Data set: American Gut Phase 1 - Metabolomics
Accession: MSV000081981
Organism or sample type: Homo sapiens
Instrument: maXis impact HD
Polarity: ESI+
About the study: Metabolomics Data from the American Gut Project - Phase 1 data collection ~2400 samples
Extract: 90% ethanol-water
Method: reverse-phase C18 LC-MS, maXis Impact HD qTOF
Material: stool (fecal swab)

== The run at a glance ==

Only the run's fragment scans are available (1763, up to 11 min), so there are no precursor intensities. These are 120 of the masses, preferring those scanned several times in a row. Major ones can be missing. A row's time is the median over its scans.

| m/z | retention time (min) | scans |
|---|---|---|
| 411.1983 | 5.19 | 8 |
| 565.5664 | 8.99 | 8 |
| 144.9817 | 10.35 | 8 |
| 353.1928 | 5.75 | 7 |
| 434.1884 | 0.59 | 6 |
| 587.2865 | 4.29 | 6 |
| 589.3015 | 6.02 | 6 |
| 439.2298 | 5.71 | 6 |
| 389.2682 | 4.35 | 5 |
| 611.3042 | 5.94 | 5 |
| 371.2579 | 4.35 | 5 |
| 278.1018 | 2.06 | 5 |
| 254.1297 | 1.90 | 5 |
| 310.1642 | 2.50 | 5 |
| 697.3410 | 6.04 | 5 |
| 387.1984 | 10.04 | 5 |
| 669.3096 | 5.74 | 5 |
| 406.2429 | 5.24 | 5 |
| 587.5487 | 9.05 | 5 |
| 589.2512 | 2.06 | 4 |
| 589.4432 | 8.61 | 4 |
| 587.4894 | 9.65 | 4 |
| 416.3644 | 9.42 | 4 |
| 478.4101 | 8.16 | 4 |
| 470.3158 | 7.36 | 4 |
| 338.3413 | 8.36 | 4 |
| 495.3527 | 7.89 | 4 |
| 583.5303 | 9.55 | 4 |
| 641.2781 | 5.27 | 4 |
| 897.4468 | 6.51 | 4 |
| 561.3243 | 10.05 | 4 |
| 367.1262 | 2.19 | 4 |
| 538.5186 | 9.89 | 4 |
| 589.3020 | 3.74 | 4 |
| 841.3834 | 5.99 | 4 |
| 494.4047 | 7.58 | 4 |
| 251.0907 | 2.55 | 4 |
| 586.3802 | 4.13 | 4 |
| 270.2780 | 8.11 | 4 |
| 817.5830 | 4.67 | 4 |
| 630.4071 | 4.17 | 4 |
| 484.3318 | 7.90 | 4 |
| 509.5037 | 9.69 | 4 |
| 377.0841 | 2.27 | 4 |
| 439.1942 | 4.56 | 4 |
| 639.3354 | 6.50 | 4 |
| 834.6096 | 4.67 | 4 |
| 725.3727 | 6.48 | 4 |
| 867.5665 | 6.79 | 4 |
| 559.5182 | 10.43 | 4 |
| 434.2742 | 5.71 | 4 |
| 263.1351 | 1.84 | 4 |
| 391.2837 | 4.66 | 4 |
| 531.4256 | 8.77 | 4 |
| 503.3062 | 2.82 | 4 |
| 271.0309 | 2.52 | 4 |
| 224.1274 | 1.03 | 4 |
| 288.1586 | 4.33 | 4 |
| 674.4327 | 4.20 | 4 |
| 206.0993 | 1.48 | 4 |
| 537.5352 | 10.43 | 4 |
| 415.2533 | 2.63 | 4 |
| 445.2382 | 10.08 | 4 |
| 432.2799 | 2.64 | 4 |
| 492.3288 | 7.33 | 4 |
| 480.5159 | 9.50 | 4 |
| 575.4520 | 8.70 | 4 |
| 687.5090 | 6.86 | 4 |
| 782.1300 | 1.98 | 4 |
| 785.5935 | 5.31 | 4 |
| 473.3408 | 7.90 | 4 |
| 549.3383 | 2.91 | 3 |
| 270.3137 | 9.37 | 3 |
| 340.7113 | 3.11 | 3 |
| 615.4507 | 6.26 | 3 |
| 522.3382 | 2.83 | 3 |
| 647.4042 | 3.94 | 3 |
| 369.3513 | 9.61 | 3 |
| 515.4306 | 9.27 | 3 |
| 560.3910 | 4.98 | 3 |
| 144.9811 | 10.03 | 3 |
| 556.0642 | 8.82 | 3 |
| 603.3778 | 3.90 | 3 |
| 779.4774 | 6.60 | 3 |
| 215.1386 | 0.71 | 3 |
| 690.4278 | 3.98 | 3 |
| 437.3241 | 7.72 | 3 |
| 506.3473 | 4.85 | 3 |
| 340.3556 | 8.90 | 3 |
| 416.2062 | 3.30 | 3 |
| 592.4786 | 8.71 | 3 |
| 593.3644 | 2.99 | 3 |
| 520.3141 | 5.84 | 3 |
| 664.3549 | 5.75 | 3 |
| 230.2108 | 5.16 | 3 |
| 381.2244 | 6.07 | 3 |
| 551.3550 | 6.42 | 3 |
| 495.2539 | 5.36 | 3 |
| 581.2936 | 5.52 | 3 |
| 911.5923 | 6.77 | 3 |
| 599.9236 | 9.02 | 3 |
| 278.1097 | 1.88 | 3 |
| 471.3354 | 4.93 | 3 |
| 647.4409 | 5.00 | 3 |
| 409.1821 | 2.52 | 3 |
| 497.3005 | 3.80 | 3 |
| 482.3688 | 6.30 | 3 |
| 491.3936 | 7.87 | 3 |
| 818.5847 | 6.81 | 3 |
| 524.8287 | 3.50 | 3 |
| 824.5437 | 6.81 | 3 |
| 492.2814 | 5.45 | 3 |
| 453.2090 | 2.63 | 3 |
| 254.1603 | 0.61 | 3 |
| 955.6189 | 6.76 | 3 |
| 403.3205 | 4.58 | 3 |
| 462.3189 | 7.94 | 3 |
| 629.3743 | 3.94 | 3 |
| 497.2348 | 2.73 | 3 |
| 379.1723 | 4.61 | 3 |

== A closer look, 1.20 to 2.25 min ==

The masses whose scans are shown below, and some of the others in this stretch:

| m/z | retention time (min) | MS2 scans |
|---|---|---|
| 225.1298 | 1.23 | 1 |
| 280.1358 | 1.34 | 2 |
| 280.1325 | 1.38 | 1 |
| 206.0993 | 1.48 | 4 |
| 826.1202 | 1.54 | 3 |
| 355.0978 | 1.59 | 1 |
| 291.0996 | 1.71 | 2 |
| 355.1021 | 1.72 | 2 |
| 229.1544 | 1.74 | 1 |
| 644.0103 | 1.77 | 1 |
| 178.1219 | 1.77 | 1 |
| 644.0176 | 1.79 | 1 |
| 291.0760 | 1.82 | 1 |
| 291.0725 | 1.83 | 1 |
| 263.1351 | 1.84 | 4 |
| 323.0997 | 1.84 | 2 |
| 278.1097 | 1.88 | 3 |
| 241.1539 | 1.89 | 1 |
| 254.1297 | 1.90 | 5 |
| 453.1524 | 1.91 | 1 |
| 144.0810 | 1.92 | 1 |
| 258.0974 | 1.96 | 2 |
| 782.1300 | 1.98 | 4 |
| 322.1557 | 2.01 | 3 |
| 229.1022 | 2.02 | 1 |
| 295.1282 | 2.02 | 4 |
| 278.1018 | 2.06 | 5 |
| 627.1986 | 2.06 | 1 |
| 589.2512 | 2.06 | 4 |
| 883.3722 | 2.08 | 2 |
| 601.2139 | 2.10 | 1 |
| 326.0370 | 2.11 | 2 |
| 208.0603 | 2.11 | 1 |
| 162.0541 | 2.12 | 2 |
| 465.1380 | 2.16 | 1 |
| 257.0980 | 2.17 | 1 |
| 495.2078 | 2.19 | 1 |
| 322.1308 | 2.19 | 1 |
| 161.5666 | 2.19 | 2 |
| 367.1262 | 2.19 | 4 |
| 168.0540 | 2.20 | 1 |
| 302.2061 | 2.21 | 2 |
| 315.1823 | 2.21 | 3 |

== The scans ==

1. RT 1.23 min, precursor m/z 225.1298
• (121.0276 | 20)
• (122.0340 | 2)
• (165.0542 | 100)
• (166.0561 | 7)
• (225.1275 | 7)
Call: Best ion formula, uncertain: C12H18NO3+. The selected precursor is its M+1 isotope peak. Estimated probability 0.88.

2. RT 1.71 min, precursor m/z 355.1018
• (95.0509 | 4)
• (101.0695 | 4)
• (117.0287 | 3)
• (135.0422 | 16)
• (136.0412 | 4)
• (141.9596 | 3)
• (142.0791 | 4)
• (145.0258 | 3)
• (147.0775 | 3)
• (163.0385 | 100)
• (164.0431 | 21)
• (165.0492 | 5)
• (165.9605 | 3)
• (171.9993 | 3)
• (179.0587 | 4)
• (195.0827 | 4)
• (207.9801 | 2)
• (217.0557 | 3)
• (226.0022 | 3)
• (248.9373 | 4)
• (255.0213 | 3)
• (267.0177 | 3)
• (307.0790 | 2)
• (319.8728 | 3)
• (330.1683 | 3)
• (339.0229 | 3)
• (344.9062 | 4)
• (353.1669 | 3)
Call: Ion formula C16H19O9+; adduct and structure open. Estimated probability 1.00. Likely class: Cinnamic acids and derivatives.
Candidates for C16H18O9 [M+H]+, with the chance of each:
- Chlorogenic Acid, O=C(C=Cc1ccc(O)c(O)c1)OC1CC(O)(C(=O)O)CC(O)C1O: 0.35
- O=COC1(O)CC(O)C(O)C(OC(=O)C=Cc2ccc(O)c(O)c2)C1: 0.07
- Cryptochlorogenic acid, O=C(C=Cc1ccc(O)c(O)c1)OC1C(O)CC(O)(C(=O)O)CC1O: 0.06
- O=COC1(O)CC(O)C(OC(=O)C=Cc2ccc(O)c(O)c2)C(O)C1: 0.04
- O=C(O)C1(O)CC(O)C(O)C(O)(C(=O)C=Cc2ccc(O)c(O)c2)C1: 0.03
- none of these: 0.45
Annotated peaks:
- m/z 163.0385 C9H7O3+ (C7H12O6 lost)

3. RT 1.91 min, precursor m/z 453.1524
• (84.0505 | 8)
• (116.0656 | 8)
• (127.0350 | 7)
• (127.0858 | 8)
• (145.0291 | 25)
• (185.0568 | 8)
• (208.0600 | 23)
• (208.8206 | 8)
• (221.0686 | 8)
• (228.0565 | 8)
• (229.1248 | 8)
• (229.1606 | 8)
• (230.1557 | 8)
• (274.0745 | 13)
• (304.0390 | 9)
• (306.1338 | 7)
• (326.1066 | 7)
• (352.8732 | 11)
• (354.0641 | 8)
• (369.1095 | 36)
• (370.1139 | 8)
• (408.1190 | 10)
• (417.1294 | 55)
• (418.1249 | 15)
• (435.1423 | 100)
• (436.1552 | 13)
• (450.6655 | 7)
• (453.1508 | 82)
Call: Precursor loses H2O to 435.1423, 2 H2O to 417.1294. Ranked ion formulas (unconfirmed): C17H29N2O10S+, score 0.08.

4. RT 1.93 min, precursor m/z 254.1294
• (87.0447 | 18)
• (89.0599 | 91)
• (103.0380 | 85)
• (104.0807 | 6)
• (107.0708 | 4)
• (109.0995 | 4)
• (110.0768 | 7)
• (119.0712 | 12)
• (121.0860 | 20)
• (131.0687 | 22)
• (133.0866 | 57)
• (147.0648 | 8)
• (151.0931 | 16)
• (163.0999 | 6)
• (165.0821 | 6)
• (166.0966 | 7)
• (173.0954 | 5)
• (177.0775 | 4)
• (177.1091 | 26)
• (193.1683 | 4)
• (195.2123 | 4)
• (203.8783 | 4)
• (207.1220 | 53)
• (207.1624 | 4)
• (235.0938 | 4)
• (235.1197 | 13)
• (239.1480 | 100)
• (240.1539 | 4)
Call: Small ions: 166.0966 C8H12N3O+.

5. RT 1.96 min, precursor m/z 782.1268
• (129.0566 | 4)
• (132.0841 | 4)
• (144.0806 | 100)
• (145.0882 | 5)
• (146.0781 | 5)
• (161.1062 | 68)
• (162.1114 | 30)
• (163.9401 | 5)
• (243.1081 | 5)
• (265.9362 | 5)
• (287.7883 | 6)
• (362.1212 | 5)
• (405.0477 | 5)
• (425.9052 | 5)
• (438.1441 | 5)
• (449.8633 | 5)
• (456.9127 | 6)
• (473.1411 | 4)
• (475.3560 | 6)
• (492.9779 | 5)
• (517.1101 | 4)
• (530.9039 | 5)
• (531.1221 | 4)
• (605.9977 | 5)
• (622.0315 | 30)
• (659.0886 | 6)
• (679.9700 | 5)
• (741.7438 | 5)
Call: Small ions: 161.1062 C10H13N2+, 144.0806 C10H10N+.

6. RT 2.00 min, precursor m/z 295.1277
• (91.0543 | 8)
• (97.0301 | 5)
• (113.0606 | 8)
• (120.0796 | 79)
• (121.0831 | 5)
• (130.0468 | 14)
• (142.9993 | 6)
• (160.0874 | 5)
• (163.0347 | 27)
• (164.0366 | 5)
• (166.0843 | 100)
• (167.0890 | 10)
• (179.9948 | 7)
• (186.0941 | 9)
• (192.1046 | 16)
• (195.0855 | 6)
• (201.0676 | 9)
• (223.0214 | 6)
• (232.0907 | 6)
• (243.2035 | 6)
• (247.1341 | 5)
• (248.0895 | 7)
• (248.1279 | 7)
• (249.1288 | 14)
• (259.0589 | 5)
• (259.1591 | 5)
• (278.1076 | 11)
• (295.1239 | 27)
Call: Ion formula C14H19N2O5+; adduct and structure open.

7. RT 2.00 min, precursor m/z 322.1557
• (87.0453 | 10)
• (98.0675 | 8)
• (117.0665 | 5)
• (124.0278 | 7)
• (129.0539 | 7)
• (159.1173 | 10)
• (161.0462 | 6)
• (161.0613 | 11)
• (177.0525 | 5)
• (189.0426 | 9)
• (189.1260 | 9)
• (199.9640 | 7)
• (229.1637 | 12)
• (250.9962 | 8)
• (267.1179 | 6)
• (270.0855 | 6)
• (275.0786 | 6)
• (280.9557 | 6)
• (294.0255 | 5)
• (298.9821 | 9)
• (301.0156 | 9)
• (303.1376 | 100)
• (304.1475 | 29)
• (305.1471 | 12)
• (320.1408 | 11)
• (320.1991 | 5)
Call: Best ion formula, uncertain: C19H20N3O2+. A better scan would help confirm this.

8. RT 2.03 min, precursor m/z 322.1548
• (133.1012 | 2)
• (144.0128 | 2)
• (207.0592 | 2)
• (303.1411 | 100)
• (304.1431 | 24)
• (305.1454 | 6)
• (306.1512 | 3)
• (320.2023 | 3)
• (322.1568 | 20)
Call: Best ion formula, uncertain: C19H20N3O2+. A better scan would help confirm this.

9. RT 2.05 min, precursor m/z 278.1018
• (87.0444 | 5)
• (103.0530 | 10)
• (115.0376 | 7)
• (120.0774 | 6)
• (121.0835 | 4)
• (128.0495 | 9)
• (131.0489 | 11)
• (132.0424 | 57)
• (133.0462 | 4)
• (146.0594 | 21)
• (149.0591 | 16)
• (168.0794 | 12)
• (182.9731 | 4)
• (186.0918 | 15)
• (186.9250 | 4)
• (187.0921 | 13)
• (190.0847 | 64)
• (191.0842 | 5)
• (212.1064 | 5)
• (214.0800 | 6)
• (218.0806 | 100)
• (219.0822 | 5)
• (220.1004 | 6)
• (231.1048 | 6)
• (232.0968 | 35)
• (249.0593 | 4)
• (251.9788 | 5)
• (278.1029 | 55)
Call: Ion formula C14H16NO5+; adduct and structure open. Estimated probability 0.99.
Annotated peaks:
- m/z 87.0444 C4H7O2+ (C10H9NO3 lost)
- m/z 103.0530 C8H7+ (C6H9NO5 lost)
- m/z 128.0495 C9H6N+ (C5H10O5 lost)
- m/z 131.0489 C9H7O+ (C5H9NO4 lost)
- m/z 146.0594 C9H8NO+ (C5H8O4 lost)
- m/z 149.0591 C9H9O2+ (C5H7NO3 lost)
- m/z 168.0794 C12H10N+ (C2H6O5 lost)
- m/z 218.0806 C12H12NO3+ (C2H4O2 lost)
- m/z 232.0968 C13H14NO3+ (CH2O2 lost)
- m/z 278.1029 C14H16NO5+ (precursor)

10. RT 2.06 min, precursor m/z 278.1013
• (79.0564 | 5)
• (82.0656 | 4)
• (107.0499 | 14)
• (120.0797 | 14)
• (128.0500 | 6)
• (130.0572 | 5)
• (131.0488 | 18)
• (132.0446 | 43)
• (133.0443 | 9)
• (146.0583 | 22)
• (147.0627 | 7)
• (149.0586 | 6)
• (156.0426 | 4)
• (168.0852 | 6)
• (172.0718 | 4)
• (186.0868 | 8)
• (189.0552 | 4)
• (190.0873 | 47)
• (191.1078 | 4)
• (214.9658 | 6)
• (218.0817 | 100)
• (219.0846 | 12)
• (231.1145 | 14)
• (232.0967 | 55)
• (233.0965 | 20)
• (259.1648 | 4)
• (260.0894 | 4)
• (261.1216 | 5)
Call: Precursor loses CH2O2 to 232.0967, C5H8O4 to 146.0583, C6H10O4 to 132.0446. Small ions: 120.0797 C8H10N+.

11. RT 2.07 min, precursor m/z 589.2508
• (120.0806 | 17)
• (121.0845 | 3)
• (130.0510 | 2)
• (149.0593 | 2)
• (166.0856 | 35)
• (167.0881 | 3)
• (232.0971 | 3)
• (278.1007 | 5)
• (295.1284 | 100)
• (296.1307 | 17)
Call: Ion formula C28H37N4O10+; adduct and structure open. Estimated probability 1.00. Likely class: Carboxylic acids and derivatives.
Annotated peaks:
- m/z 120.0806 C8H10N+
- m/z 166.0856 C9H12NO2+
- m/z 278.1007 C14H16NO5+
- m/z 295.1284 C14H19N2O5+

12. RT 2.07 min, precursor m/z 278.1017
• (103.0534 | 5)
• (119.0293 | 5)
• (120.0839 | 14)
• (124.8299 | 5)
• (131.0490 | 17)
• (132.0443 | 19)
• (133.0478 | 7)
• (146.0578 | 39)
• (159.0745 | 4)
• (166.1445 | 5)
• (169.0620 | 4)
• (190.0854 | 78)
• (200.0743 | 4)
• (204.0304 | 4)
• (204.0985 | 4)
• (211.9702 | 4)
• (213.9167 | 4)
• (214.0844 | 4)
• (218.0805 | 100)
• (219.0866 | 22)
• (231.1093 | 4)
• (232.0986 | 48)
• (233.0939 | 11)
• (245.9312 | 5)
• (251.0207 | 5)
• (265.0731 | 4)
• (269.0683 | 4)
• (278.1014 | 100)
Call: Best ion formula, uncertain: C14H16NO5+. A better scan would help confirm this. Estimated probability 0.88.
Annotated peaks:
- m/z 103.0534 C8H7+ (C6H9NO5 lost)
- m/z 131.0490 C9H7O+ (C5H9NO4 lost)
- m/z 132.0443 C8H6NO+ (C6H10O4 lost)
- m/z 190.0854 C11H12NO2+ (C3H4O3 lost)
- m/z 218.0805 C12H12NO3+ (C2H4O2 lost)
- m/z 278.1014 C14H16NO5+ (precursor)

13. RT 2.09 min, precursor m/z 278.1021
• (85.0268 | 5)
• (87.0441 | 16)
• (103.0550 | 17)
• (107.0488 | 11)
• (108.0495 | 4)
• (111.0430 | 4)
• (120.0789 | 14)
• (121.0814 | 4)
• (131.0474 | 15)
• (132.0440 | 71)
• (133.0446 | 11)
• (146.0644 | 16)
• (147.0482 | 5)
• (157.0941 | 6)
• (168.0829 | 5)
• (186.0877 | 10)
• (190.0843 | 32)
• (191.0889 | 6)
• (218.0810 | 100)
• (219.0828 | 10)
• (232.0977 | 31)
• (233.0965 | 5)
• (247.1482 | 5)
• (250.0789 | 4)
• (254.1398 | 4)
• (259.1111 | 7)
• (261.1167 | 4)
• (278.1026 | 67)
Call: Best ion formula, uncertain: C14H16NO5+. Estimated probability 0.89.
Annotated peaks:
- m/z 87.0441 C4H7O2+ (C10H9NO3 lost)
- m/z 107.0488 C7H7O+ (C7H9NO4 lost)
- m/z 111.0430 C6H7O2+ (C8H9NO3 lost)
- m/z 132.0440 C8H6NO+ (C6H10O4 lost)
- m/z 218.0810 C12H12NO3+ (C2H4O2 lost)
- m/z 278.1026 C14H16NO5+ (precursor)

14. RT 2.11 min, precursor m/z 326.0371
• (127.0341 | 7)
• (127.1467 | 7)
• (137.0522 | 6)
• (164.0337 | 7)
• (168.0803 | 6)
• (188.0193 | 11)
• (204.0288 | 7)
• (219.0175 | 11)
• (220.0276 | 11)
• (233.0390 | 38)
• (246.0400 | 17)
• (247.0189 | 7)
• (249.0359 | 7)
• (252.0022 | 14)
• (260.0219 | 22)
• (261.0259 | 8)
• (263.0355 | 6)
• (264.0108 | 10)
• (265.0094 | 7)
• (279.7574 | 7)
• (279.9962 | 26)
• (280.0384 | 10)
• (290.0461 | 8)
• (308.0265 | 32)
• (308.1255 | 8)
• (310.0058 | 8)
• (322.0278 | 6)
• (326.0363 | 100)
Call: Best ion formula, uncertain: C11H12N5O3S2+.

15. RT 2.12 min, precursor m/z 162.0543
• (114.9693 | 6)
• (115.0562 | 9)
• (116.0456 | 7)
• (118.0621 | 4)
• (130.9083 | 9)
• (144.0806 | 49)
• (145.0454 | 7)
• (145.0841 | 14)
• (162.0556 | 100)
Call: Ion formula C9H8NO2+; adduct and structure open. Possibly formed in the source.

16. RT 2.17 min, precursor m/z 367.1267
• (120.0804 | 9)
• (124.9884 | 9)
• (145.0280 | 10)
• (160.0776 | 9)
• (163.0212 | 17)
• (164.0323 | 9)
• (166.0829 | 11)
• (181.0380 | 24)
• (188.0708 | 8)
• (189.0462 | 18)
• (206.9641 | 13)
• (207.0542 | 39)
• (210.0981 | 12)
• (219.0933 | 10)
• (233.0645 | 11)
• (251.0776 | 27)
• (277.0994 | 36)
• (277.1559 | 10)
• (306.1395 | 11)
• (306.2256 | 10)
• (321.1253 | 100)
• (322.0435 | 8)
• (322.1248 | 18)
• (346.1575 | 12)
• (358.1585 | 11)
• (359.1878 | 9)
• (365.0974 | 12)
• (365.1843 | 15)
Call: Best ion formula, uncertain: C20H19N2O5+. A better scan would help confirm this.

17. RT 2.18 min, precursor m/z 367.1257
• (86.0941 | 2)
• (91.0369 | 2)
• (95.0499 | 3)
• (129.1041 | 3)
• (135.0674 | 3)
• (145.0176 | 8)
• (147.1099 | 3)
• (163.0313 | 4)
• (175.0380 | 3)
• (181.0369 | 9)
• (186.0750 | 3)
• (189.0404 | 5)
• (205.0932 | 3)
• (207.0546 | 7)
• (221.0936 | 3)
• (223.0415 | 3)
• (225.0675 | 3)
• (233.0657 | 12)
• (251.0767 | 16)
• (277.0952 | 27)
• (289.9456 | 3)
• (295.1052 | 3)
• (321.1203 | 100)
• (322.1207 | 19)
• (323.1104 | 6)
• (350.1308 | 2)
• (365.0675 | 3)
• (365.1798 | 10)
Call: Likely formula C18H17F3N2O3 ([M+H]+, ion C18H18F3N2O3+). A better scan would help confirm this. Estimated probability 0.80.
Candidates for C18H17F3N2O3 [M+H]+, with the chance of each:
- Ridogrel, O=C(O)CCCCON=C(c1cccnc1)c1cccc(C(F)(F)F)c1: 0.25
- none of these: 0.75
Annotated peaks:
- m/z 233.0657 C10H10F3NO2+•
- m/z 251.0767 C10H12F3NO3+•
- m/z 277.0952 C15H12F3N2+ (C3H6O3 lost)
- m/z 321.1203 C17H16F3N2O+ (CH2O2 lost)

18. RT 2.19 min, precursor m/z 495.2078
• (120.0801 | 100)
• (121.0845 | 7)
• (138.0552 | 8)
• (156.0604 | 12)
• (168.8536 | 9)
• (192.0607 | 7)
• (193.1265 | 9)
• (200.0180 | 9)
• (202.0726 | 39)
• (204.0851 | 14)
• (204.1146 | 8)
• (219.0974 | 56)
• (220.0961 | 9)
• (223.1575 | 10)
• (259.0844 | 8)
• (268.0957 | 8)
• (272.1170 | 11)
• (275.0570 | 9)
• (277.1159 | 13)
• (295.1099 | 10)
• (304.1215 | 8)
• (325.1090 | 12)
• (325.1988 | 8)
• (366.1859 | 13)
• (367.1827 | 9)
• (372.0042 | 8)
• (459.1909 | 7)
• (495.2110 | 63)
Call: Small ions: 138.0552 C7H8NO2+, 120.0801 C8H10N+. Possible markers: 120.0801 (phenylalanine immonium).

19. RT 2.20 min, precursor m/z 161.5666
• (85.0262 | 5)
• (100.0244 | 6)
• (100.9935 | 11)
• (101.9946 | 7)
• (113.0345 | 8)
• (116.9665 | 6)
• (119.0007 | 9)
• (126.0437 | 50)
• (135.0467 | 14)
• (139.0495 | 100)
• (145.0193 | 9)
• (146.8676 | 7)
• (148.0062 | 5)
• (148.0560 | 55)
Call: No annotation.

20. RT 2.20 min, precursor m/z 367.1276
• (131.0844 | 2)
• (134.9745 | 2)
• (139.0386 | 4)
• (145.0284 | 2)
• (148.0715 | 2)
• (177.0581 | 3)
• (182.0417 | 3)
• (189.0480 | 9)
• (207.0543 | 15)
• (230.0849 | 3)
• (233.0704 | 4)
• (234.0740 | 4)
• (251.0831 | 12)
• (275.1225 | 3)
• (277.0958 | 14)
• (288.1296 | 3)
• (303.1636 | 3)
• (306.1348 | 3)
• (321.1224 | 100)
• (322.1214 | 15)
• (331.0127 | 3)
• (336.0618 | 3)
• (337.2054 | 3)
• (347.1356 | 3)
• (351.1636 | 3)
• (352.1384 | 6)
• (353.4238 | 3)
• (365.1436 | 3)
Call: Best ion formula, uncertain: C20H19N2O5+. A better scan would help confirm this. Estimated probability 0.80.
Annotated peaks:
- m/z 207.0543 C13H7N2O+ (C7H12O4 lost)
- m/z 277.0958 C17H13N2O2+ (C3H6O3 lost)
- m/z 321.1224 C19H17N2O3+ (CH2O2 lost)

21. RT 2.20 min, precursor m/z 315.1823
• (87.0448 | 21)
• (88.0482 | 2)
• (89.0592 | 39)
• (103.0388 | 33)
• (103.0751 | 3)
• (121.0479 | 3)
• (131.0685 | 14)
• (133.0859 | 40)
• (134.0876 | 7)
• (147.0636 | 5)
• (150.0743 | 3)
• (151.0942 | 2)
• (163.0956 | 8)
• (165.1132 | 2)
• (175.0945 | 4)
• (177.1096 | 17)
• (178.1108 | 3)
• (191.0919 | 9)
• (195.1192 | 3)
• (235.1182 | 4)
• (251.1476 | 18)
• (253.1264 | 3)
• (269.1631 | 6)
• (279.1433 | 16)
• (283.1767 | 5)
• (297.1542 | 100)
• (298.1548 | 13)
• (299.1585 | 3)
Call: Probably not a sample metabolite as such: magnesium adduct ion, MgC15H31O3S+. Estimated probability 0.50.

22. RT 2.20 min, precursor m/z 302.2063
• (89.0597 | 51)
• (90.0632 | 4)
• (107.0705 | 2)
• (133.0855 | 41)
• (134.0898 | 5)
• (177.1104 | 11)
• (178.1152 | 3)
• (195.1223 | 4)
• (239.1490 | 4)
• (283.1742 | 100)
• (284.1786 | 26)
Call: Probably not a sample metabolite as such: magnesium adduct ion, MgC16H31O2Na+. Estimated probability 0.53.

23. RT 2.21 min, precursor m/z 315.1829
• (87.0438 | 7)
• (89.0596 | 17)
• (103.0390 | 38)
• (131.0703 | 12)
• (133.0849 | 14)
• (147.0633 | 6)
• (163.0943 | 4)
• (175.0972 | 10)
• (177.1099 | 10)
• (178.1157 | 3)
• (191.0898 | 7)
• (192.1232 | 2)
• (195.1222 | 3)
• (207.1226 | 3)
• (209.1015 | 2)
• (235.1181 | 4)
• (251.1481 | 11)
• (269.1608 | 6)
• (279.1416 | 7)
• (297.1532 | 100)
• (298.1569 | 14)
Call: Probably not a sample metabolite as such: magnesium adduct ion, MgC15H31O3S+. Estimated probability 0.50.

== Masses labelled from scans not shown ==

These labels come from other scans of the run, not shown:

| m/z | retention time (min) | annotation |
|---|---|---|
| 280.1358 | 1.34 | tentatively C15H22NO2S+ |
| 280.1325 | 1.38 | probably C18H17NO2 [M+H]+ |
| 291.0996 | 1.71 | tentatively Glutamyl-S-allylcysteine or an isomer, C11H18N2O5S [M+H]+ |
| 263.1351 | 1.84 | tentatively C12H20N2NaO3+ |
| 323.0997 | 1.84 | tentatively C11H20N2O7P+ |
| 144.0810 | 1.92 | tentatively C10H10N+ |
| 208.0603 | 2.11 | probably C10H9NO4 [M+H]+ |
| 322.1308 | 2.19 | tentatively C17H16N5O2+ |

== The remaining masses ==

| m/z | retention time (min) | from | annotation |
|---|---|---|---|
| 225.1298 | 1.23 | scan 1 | perhaps an isotope peak of C12H18NO3+ |
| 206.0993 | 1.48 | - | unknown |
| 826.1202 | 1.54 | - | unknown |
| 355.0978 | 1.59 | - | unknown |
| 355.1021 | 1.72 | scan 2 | C16H19O9+ |
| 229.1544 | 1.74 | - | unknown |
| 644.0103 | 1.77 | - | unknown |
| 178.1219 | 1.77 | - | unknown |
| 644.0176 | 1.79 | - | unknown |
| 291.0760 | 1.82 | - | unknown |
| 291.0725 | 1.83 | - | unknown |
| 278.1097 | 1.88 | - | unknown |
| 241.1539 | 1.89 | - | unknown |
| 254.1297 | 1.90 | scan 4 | unknown |
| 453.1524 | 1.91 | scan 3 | unknown |
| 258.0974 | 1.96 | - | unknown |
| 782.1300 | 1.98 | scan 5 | unknown |
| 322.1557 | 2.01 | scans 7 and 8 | tentatively C19H20N3O2+ |
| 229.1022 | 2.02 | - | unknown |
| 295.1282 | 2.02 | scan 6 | probably C14H19N2O5+ |
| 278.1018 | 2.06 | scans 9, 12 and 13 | C14H16NO5+ |
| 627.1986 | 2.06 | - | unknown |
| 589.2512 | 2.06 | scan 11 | C28H37N4O10+ |
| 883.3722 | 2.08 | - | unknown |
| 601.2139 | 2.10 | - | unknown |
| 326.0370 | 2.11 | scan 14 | tentatively C11H12N5O3S2+ |
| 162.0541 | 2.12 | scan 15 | probably C9H8NO2+ |
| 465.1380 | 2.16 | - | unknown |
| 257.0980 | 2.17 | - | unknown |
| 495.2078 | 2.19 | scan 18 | unknown |
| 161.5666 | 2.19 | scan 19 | unknown |
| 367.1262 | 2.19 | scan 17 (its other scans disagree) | probably C18H17F3N2O3 [M+H]+ |
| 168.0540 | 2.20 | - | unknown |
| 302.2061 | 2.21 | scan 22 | probably a magnesium adduct ion |
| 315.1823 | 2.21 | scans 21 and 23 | probably a magnesium adduct ion |